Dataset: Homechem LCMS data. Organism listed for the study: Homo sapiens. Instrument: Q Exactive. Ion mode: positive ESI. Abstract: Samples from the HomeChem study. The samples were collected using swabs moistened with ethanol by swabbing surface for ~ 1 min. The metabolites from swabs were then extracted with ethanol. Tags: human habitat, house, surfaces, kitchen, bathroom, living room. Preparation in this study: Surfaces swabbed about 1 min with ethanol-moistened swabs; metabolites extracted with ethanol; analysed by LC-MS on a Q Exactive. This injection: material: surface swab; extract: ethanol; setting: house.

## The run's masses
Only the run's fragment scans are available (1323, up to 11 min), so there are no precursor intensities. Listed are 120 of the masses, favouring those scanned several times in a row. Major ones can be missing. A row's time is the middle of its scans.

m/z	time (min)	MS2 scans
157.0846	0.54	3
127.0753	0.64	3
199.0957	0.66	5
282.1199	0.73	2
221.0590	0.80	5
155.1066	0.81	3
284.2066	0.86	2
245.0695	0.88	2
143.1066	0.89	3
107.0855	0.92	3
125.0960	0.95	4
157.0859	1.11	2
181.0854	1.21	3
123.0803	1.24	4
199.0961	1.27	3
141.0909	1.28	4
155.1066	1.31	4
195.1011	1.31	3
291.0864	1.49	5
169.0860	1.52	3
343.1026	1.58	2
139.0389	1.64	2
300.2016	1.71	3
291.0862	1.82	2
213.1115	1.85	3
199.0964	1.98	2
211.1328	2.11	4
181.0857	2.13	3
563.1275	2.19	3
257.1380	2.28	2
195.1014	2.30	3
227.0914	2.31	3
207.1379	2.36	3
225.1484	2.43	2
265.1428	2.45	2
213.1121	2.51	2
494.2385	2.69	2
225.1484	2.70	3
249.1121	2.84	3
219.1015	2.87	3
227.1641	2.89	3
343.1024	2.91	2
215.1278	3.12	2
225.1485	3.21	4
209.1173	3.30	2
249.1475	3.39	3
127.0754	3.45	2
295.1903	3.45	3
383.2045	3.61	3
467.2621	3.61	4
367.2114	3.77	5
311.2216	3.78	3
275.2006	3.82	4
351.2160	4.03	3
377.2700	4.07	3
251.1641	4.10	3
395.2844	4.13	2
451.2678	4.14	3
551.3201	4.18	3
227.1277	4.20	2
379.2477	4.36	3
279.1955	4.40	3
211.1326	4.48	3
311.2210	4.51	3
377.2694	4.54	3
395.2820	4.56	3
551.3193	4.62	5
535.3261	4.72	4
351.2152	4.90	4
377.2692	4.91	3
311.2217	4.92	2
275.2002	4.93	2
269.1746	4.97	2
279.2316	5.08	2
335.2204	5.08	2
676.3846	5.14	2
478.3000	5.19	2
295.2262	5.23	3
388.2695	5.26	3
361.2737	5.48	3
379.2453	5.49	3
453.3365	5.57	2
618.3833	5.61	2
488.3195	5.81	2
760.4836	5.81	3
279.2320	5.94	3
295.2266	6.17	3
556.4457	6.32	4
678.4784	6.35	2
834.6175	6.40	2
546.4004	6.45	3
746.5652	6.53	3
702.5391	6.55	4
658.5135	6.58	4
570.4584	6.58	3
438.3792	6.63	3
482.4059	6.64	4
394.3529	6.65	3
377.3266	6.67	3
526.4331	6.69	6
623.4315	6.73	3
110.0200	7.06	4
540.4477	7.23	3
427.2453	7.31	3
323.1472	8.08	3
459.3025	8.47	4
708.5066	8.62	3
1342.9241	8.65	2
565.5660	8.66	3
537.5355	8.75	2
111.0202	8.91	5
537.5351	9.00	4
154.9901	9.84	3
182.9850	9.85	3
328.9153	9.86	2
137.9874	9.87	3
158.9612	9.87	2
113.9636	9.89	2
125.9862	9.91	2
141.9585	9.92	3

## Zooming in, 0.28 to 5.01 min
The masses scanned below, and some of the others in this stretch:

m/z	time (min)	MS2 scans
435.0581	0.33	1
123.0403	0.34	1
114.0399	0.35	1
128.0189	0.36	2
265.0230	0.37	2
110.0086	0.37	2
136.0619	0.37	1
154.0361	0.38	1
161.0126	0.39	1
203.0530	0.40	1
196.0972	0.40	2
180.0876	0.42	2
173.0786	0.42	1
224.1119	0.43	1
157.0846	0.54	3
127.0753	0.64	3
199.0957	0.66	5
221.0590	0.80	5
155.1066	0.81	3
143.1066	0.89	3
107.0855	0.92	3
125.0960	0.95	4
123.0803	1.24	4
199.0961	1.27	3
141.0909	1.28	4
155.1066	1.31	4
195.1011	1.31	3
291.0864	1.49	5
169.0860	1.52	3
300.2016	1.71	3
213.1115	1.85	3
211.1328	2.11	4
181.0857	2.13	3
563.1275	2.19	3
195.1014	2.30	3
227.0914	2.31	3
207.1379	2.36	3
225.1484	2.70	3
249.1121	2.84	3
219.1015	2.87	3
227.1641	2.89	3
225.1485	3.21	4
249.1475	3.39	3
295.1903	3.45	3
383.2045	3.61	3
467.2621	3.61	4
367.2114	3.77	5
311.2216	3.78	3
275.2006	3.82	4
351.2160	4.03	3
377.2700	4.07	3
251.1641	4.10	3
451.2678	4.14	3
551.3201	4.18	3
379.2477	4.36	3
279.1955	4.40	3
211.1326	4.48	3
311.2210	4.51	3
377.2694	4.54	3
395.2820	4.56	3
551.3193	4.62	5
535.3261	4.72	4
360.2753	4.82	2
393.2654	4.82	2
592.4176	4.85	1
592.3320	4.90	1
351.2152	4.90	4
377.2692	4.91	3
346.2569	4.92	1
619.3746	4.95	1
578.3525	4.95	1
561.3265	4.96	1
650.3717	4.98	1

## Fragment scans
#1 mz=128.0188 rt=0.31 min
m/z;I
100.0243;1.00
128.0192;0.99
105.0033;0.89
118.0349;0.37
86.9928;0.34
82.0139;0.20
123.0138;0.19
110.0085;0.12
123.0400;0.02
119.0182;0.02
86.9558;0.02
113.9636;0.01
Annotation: Probably not a sample metabolite as such: magnesium adduct ion, MgC3H6NO3+.

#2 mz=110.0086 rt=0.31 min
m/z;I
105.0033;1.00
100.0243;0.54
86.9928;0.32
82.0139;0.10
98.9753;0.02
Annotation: Probably not a sample metabolite as such: magnesium adduct ion, MgC3H4NO2+.

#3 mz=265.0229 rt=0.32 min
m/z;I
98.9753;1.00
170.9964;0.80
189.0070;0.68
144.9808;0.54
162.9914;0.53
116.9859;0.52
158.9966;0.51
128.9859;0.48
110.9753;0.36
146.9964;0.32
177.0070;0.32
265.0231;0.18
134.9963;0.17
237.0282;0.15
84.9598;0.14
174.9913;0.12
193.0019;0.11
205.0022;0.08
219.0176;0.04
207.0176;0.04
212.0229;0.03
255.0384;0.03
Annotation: Probably not a sample metabolite as such: calcium adduct ion, CaC7H13O8+.

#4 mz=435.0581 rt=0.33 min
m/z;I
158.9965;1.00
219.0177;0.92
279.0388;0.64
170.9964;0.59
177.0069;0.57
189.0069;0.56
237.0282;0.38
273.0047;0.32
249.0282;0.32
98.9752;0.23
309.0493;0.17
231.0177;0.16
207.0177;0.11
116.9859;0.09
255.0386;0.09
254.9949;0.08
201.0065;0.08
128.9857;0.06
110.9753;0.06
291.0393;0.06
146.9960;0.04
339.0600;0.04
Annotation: Reads as metal adduct ion.

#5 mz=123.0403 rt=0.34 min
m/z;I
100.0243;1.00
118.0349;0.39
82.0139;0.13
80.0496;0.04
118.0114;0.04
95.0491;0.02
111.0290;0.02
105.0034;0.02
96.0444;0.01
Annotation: Probably not a sample metabolite as such: magnesium adduct ion, MgC4H7N2O+.

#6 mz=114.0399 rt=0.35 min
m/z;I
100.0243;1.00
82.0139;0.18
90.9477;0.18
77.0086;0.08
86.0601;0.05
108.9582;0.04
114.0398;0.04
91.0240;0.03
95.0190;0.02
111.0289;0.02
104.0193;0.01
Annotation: Probably not a sample metabolite as such: magnesium adduct ion, MgC3H8NO2+.

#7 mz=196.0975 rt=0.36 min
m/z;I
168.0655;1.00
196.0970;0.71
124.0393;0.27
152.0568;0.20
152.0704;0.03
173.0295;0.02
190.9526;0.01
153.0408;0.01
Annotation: Ion C10H14NO3+, likely [M]+ of C10H14NO3; structure open.
Ranked candidates for C10H14NO3 [M]+:
CCOC(=O)c1ccc[n+](CCO)c1 (in silico) (0.17)
CCOC(=O)c1cc[n+](CCO)cc1 (in silico) (0.04)
something else (0.79)
Peaks:
196.0970 C10H14NO3+ precursor
168.0655 C8H10NO3+ (C2H4 lost)
124.0393 C6H6NO2+ (C4H8O lost)

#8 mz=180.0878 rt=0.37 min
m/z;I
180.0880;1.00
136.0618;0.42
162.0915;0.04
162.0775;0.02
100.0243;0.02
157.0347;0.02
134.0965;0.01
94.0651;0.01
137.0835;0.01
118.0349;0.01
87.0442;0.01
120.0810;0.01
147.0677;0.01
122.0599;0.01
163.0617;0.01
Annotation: Tentative composition C7H10N5O+.
Ranked candidates for C7H9N5O [M+H]+:
2-(6-aminopurin-9-yl)ethanol, Nc1ncnc2c1ncn2CCO (0.29)
2-(6-imino-7H-purin-1-yl)ethanol, N=c1c2[nH]cnc2ncn1CCO (0.11)
something else (0.60)
Peaks:
180.0880 C7H10N5O+ precursor
162.0775 C7H8N5+ (H2O lost)
136.0618 C5H6N5+ (C2H4O lost)

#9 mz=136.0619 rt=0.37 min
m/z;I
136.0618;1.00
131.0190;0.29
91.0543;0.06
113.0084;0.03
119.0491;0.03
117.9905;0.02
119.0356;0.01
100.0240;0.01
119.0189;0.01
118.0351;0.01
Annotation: Composition C5H6N5+; not identified further.

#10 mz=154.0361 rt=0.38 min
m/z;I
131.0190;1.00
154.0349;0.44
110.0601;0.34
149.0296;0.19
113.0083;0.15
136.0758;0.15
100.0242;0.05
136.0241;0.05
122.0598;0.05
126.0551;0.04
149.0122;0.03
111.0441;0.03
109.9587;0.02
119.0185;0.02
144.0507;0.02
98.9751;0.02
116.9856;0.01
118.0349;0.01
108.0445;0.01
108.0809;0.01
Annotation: No annotation.

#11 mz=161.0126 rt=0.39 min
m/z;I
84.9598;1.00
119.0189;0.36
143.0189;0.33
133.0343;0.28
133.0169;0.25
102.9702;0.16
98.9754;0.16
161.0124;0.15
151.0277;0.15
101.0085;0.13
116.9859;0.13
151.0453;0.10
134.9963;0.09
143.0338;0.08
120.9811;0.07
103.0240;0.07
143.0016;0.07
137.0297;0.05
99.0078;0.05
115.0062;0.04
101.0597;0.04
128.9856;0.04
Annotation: Probably not a sample metabolite as such: magnesium adduct ion, MgC4H9O3S+.

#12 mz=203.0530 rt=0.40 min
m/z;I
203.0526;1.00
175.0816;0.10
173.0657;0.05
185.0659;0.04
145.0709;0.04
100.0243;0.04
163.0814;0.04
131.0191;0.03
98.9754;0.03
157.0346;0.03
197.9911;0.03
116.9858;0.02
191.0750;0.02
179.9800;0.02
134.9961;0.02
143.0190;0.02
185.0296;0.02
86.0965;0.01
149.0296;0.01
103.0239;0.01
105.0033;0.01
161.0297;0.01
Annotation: No confident match or formula.

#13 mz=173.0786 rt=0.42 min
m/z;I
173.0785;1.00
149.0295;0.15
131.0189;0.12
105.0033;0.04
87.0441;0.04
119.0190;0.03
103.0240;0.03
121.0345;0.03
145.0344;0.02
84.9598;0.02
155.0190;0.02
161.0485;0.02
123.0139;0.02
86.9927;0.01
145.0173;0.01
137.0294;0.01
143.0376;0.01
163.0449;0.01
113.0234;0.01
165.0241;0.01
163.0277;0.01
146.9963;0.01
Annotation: Composition C6H14NaO4+; not identified further. Another ion of the same compound would help confirm this.

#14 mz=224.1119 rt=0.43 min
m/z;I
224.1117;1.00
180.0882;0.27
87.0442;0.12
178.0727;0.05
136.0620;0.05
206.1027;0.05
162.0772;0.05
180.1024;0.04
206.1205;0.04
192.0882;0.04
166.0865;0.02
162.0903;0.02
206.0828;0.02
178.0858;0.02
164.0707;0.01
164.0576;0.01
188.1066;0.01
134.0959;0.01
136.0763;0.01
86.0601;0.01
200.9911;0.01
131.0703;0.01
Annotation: Tentative composition C8H18NO6+. A better scan would help confirm this.

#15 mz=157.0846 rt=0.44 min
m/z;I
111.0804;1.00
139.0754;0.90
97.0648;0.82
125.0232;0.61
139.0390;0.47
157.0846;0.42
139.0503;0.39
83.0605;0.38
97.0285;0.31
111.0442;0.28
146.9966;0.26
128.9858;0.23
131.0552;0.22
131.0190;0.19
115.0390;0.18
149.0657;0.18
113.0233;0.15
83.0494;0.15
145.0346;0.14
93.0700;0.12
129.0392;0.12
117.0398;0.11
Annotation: Low-mass fragments fit 115.0390 C5H7O3+, 113.0233 C5H5O3+, 111.0804 C7H11O+, 111.0442 C6H7O2+, 97.0648 C6H9O+, 97.0285 C5H5O2+, 93.0700 C7H9+, 83.0605 C4H7N2+, 83.0494 C5H7O+.

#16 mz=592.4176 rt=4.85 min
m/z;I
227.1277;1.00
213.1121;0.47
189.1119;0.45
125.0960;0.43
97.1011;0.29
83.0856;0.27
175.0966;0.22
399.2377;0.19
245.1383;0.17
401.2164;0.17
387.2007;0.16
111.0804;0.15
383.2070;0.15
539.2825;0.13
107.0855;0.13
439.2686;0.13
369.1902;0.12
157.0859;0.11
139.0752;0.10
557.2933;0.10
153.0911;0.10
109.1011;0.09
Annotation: Low-mass fragments fit 157.0859 C8H13O3+, 111.0804 C7H11O+, 109.1011 C8H13+, 107.0855 C8H11+, 97.1011 C7H13+, 83.0856 C6H11+. Ranked ion formulas (unconfirmed): C32H59NNaO7+ 0.15.

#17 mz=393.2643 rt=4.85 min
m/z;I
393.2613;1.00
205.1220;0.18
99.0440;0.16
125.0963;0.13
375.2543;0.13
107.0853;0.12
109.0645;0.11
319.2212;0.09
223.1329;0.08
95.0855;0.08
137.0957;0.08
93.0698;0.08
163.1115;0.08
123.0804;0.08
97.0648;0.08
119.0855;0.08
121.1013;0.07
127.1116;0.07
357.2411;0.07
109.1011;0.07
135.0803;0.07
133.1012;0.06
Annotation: Composition C23H37O5+; not identified further. A better scan would help confirm this.
Peaks:
393.2613 C23H37O5+ precursor
375.2543 C23H35O4+ (H2O lost)
357.2411 C23H33O3+ (2 H2O lost)
223.1329 C13H19O3+
205.1220 C13H17O2+
163.1115 C11H15O+
137.0957 C9H13O+
135.0803 C9H11O+
133.1012 C10H13+
127.1116 C8H15O+
123.0804 C8H11O+
121.1013 C9H13+
119.0855 C9H11+
109.1011 C8H13+
109.0645 C7H9O+
107.0853 C8H11+
99.0440 C5H7O2+
97.0648 C6H9O+
95.0855 C7H11+
93.0698 C7H9+

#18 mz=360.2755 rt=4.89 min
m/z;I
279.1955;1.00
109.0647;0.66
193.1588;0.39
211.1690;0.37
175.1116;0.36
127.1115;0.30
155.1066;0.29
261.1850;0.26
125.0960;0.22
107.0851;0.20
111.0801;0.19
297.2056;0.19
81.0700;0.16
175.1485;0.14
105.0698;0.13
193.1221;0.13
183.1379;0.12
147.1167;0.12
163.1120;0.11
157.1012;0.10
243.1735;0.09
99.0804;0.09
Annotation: Low-mass fragments fit 157.1012 C12H13+, 155.1066 C9H15O2+, 147.1167 C11H15+, 127.1115 C8H15O+, 111.0801 C7H11O+, 109.0647 C7H9O+, 107.0851 C8H11+, 105.0698 C8H9+, 99.0804 C6H11O+, 81.0700 C6H9+. Ranked ion formulas (unconfirmed): C19H38NO5+ 0.50.

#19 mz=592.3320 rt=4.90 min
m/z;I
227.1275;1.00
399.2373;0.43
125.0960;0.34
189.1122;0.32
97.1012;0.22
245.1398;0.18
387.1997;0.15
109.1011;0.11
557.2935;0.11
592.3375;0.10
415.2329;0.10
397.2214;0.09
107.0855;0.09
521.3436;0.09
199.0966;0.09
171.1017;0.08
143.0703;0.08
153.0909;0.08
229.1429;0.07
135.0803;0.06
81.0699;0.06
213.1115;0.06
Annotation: Tentative composition C28H50NO12+.
Peaks:
592.3375 C28H50NO12+ precursor
557.2935 C28H45O11+ (H2O + NH3 lost)
415.2329 C21H35O8+
399.2373 C21H35O7+
397.2214 C21H33O7+
387.1997 C19H31O8+
229.1429 C12H21O4+
227.1275 C12H19O4+
213.1115 C11H17O4+
199.0966 C10H15O4+
189.1122 C9H17O4+
171.1017 C9H15O3+
153.0909 C9H13O2+
143.0703 C7H11O3+
135.0803 C9H11O+
109.1011 C8H13+
107.0855 C8H11+
97.1012 C7H13+
81.0699 C6H9+

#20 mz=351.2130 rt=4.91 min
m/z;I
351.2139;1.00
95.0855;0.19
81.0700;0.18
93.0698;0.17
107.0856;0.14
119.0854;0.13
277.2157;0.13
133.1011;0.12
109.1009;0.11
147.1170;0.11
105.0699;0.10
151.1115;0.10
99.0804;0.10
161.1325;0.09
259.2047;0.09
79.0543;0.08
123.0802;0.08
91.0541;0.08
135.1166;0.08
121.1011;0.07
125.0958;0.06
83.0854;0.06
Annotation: Tentative composition C18H32NaO5+.
Peaks:
351.2139 C18H32NaO5+ precursor
277.2157 C18H29O2+
259.2047 C18H27O+
161.1325 C12H17+
151.1115 C10H15O+
147.1170 C11H15+
135.1166 C10H15+
133.1011 C10H13+
123.0802 C8H11O+
121.1011 C9H13+
119.0854 C9H11+
109.1009 C8H13+
107.0856 C8H11+
105.0699 C8H9+
99.0804 C6H11O+
95.0855 C7H11+
93.0698 C7H9+
91.0541 C7H7+
83.0854 C6H11+
81.0700 C6H9+
79.0543 C6H7+

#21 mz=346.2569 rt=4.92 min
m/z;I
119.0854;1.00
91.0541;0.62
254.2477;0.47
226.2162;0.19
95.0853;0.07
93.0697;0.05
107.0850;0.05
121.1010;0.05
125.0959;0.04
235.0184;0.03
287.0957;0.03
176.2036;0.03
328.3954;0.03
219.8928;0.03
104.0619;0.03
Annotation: Low-mass fragments fit 119.0854 C9H11+, 95.0853 C7H11+, 93.0697 C7H9+, 91.0541 C7H7+. Commonly read as 91.0541 (benzyl or tropylium), though other structures fit.

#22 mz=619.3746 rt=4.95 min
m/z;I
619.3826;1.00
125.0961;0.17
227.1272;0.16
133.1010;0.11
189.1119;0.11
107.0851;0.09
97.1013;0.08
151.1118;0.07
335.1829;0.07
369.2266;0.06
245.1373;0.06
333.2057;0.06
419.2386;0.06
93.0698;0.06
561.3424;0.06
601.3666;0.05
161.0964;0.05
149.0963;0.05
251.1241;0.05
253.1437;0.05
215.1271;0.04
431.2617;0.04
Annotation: Low-mass fragments fit 151.1118 C10H15O+, 149.0963 C10H13O+, 133.1010 C10H13+, 107.0851 C8H11+, 97.1013 C7H13+, 93.0698 C7H9+.

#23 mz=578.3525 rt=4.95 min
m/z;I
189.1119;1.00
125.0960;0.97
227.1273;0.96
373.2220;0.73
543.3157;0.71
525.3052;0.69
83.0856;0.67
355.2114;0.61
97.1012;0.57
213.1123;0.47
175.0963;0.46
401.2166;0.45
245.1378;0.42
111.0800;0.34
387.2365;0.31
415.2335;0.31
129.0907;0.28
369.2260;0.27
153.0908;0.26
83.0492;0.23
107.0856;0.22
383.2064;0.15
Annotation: Tentative composition C28H52NO11+.
Peaks:
543.3157 C28H47O10+ (H2O + NH3 lost)
525.3052 C28H45O9+ (2 H2O + NH3 lost)
415.2335 C21H35O8+
401.2166 C20H33O8+
387.2365 C20H35O7+
373.2220 C19H33O7+
369.2260 C20H33O6+
355.2114 C19H31O6+
245.1378 C12H21O5+
227.1273 C12H19O4+
213.1123 C11H17O4+
189.1119 C9H17O4+
175.0963 C8H15O4+
153.0908 C9H13O2+
129.0907 C7H13O2+
111.0800 C7H11O+
107.0856 C8H11+
97.1012 C7H13+
83.0856 C6H11+
83.0492 C5H7O+

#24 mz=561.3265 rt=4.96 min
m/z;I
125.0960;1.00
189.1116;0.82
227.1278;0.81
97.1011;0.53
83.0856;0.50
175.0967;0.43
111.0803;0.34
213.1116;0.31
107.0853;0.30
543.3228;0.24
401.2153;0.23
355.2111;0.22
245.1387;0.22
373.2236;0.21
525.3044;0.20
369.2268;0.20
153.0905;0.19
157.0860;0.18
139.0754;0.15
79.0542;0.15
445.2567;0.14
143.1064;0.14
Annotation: Tentative composition C28H49O11+.
Peaks:
525.3044 C28H45O9+ (2 H2O lost)
445.2567 C26H37O6+
401.2153 C20H33O8+
369.2268 C20H33O6+
355.2111 C19H31O6+
245.1387 C12H21O5+
227.1278 C12H19O4+
213.1116 C11H17O4+
189.1116 C9H17O4+
175.0967 C8H15O4+
157.0860 C8H13O3+
153.0905 C9H13O2+
143.1064 C8H15O2+
139.0754 C8H11O2+
111.0803 C7H11O+
107.0853 C8H11+
97.1011 C7H13+
83.0856 C6H11+
79.0542 C6H7+

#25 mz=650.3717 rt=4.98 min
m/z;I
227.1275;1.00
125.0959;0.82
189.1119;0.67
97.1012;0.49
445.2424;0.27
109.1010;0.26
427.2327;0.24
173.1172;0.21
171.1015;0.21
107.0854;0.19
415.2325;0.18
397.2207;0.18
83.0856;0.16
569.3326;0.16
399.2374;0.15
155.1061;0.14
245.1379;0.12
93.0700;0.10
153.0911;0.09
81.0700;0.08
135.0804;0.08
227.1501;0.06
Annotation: Tentative composition C31H56NO13+.
Peaks:
569.3326 C30H49O10+
445.2424 C22H37O9+
427.2327 C22H35O8+
415.2325 C21H35O8+
399.2374 C21H35O7+
397.2207 C21H33O7+
245.1379 C12H21O5+
227.1275 C12H19O4+
189.1119 C9H17O4+
173.1172 C9H17O3+
171.1015 C9H15O3+
155.1061 C9H15O2+
153.0911 C9H13O2+
135.0804 C9H11O+
109.1010 C8H13+
107.0854 C8H11+
97.1012 C7H13+
93.0700 C7H9+
83.0856 C6H11+
81.0700 C6H9+

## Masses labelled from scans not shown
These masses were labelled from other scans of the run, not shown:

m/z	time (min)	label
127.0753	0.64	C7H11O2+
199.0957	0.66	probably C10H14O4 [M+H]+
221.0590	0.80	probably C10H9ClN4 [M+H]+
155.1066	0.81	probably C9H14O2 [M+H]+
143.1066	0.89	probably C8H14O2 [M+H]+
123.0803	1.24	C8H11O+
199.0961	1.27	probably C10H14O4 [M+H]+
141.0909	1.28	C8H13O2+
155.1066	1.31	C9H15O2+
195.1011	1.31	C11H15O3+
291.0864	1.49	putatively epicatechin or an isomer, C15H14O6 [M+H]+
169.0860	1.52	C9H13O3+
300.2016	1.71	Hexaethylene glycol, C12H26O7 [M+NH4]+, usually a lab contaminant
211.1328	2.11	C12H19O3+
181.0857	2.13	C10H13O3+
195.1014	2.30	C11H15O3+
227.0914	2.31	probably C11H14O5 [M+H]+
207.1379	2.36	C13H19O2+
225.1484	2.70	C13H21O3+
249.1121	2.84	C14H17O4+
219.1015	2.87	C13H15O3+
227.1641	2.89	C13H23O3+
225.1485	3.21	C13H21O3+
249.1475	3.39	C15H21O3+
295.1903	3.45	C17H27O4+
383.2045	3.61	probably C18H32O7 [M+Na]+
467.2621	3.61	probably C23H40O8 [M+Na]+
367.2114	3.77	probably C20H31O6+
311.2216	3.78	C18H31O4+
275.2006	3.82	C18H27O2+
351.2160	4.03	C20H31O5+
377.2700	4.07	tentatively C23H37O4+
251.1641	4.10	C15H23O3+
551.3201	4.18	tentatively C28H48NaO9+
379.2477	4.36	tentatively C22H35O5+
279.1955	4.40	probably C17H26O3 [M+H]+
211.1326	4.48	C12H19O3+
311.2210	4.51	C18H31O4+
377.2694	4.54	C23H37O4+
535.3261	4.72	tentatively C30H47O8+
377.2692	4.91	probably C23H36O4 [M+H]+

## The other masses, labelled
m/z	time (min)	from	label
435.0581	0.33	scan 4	probably a metal adduct ion
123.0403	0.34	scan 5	probably a magnesium adduct ion
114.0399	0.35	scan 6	probably a magnesium adduct ion
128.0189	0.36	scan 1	probably a magnesium adduct ion
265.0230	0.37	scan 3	probably a calcium adduct ion
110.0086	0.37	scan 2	probably a magnesium adduct ion
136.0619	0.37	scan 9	probably C5H6N5+
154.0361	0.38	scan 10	unknown
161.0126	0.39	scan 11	probably a magnesium adduct ion
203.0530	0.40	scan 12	unknown
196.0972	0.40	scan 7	probably C10H14NO3 [M]+
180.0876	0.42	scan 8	tentatively C7H10N5O+
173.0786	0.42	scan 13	probably C6H14NaO4+
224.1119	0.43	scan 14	tentatively C8H18NO6+
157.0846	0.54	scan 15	unknown
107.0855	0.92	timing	probably [M+H-2H2O]+ of the molecule that gives 143.1066 (C8H14O2)
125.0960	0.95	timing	probably [M+H-H2O]+ of the molecule that gives 143.1066 (C8H14O2)
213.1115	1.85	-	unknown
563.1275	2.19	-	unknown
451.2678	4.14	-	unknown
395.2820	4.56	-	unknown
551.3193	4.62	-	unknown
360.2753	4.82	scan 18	unknown
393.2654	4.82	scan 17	probably C23H37O5+
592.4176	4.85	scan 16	unknown
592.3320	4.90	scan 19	tentatively C28H50NO12+
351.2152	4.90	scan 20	tentatively C18H32NaO5+
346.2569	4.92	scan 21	unknown
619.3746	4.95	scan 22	unknown
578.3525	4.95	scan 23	tentatively C28H52NO11+
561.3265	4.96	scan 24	tentatively C28H49O11+
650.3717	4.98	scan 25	tentatively C31H56NO13+

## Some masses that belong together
- At 0.89 min, 3 masses probably come from one molecule, C8H14O2: 143.1066 [M+H]+, 125.0960 [M+H-H2O]+ and 107.0855 [M+H-2H2O]+.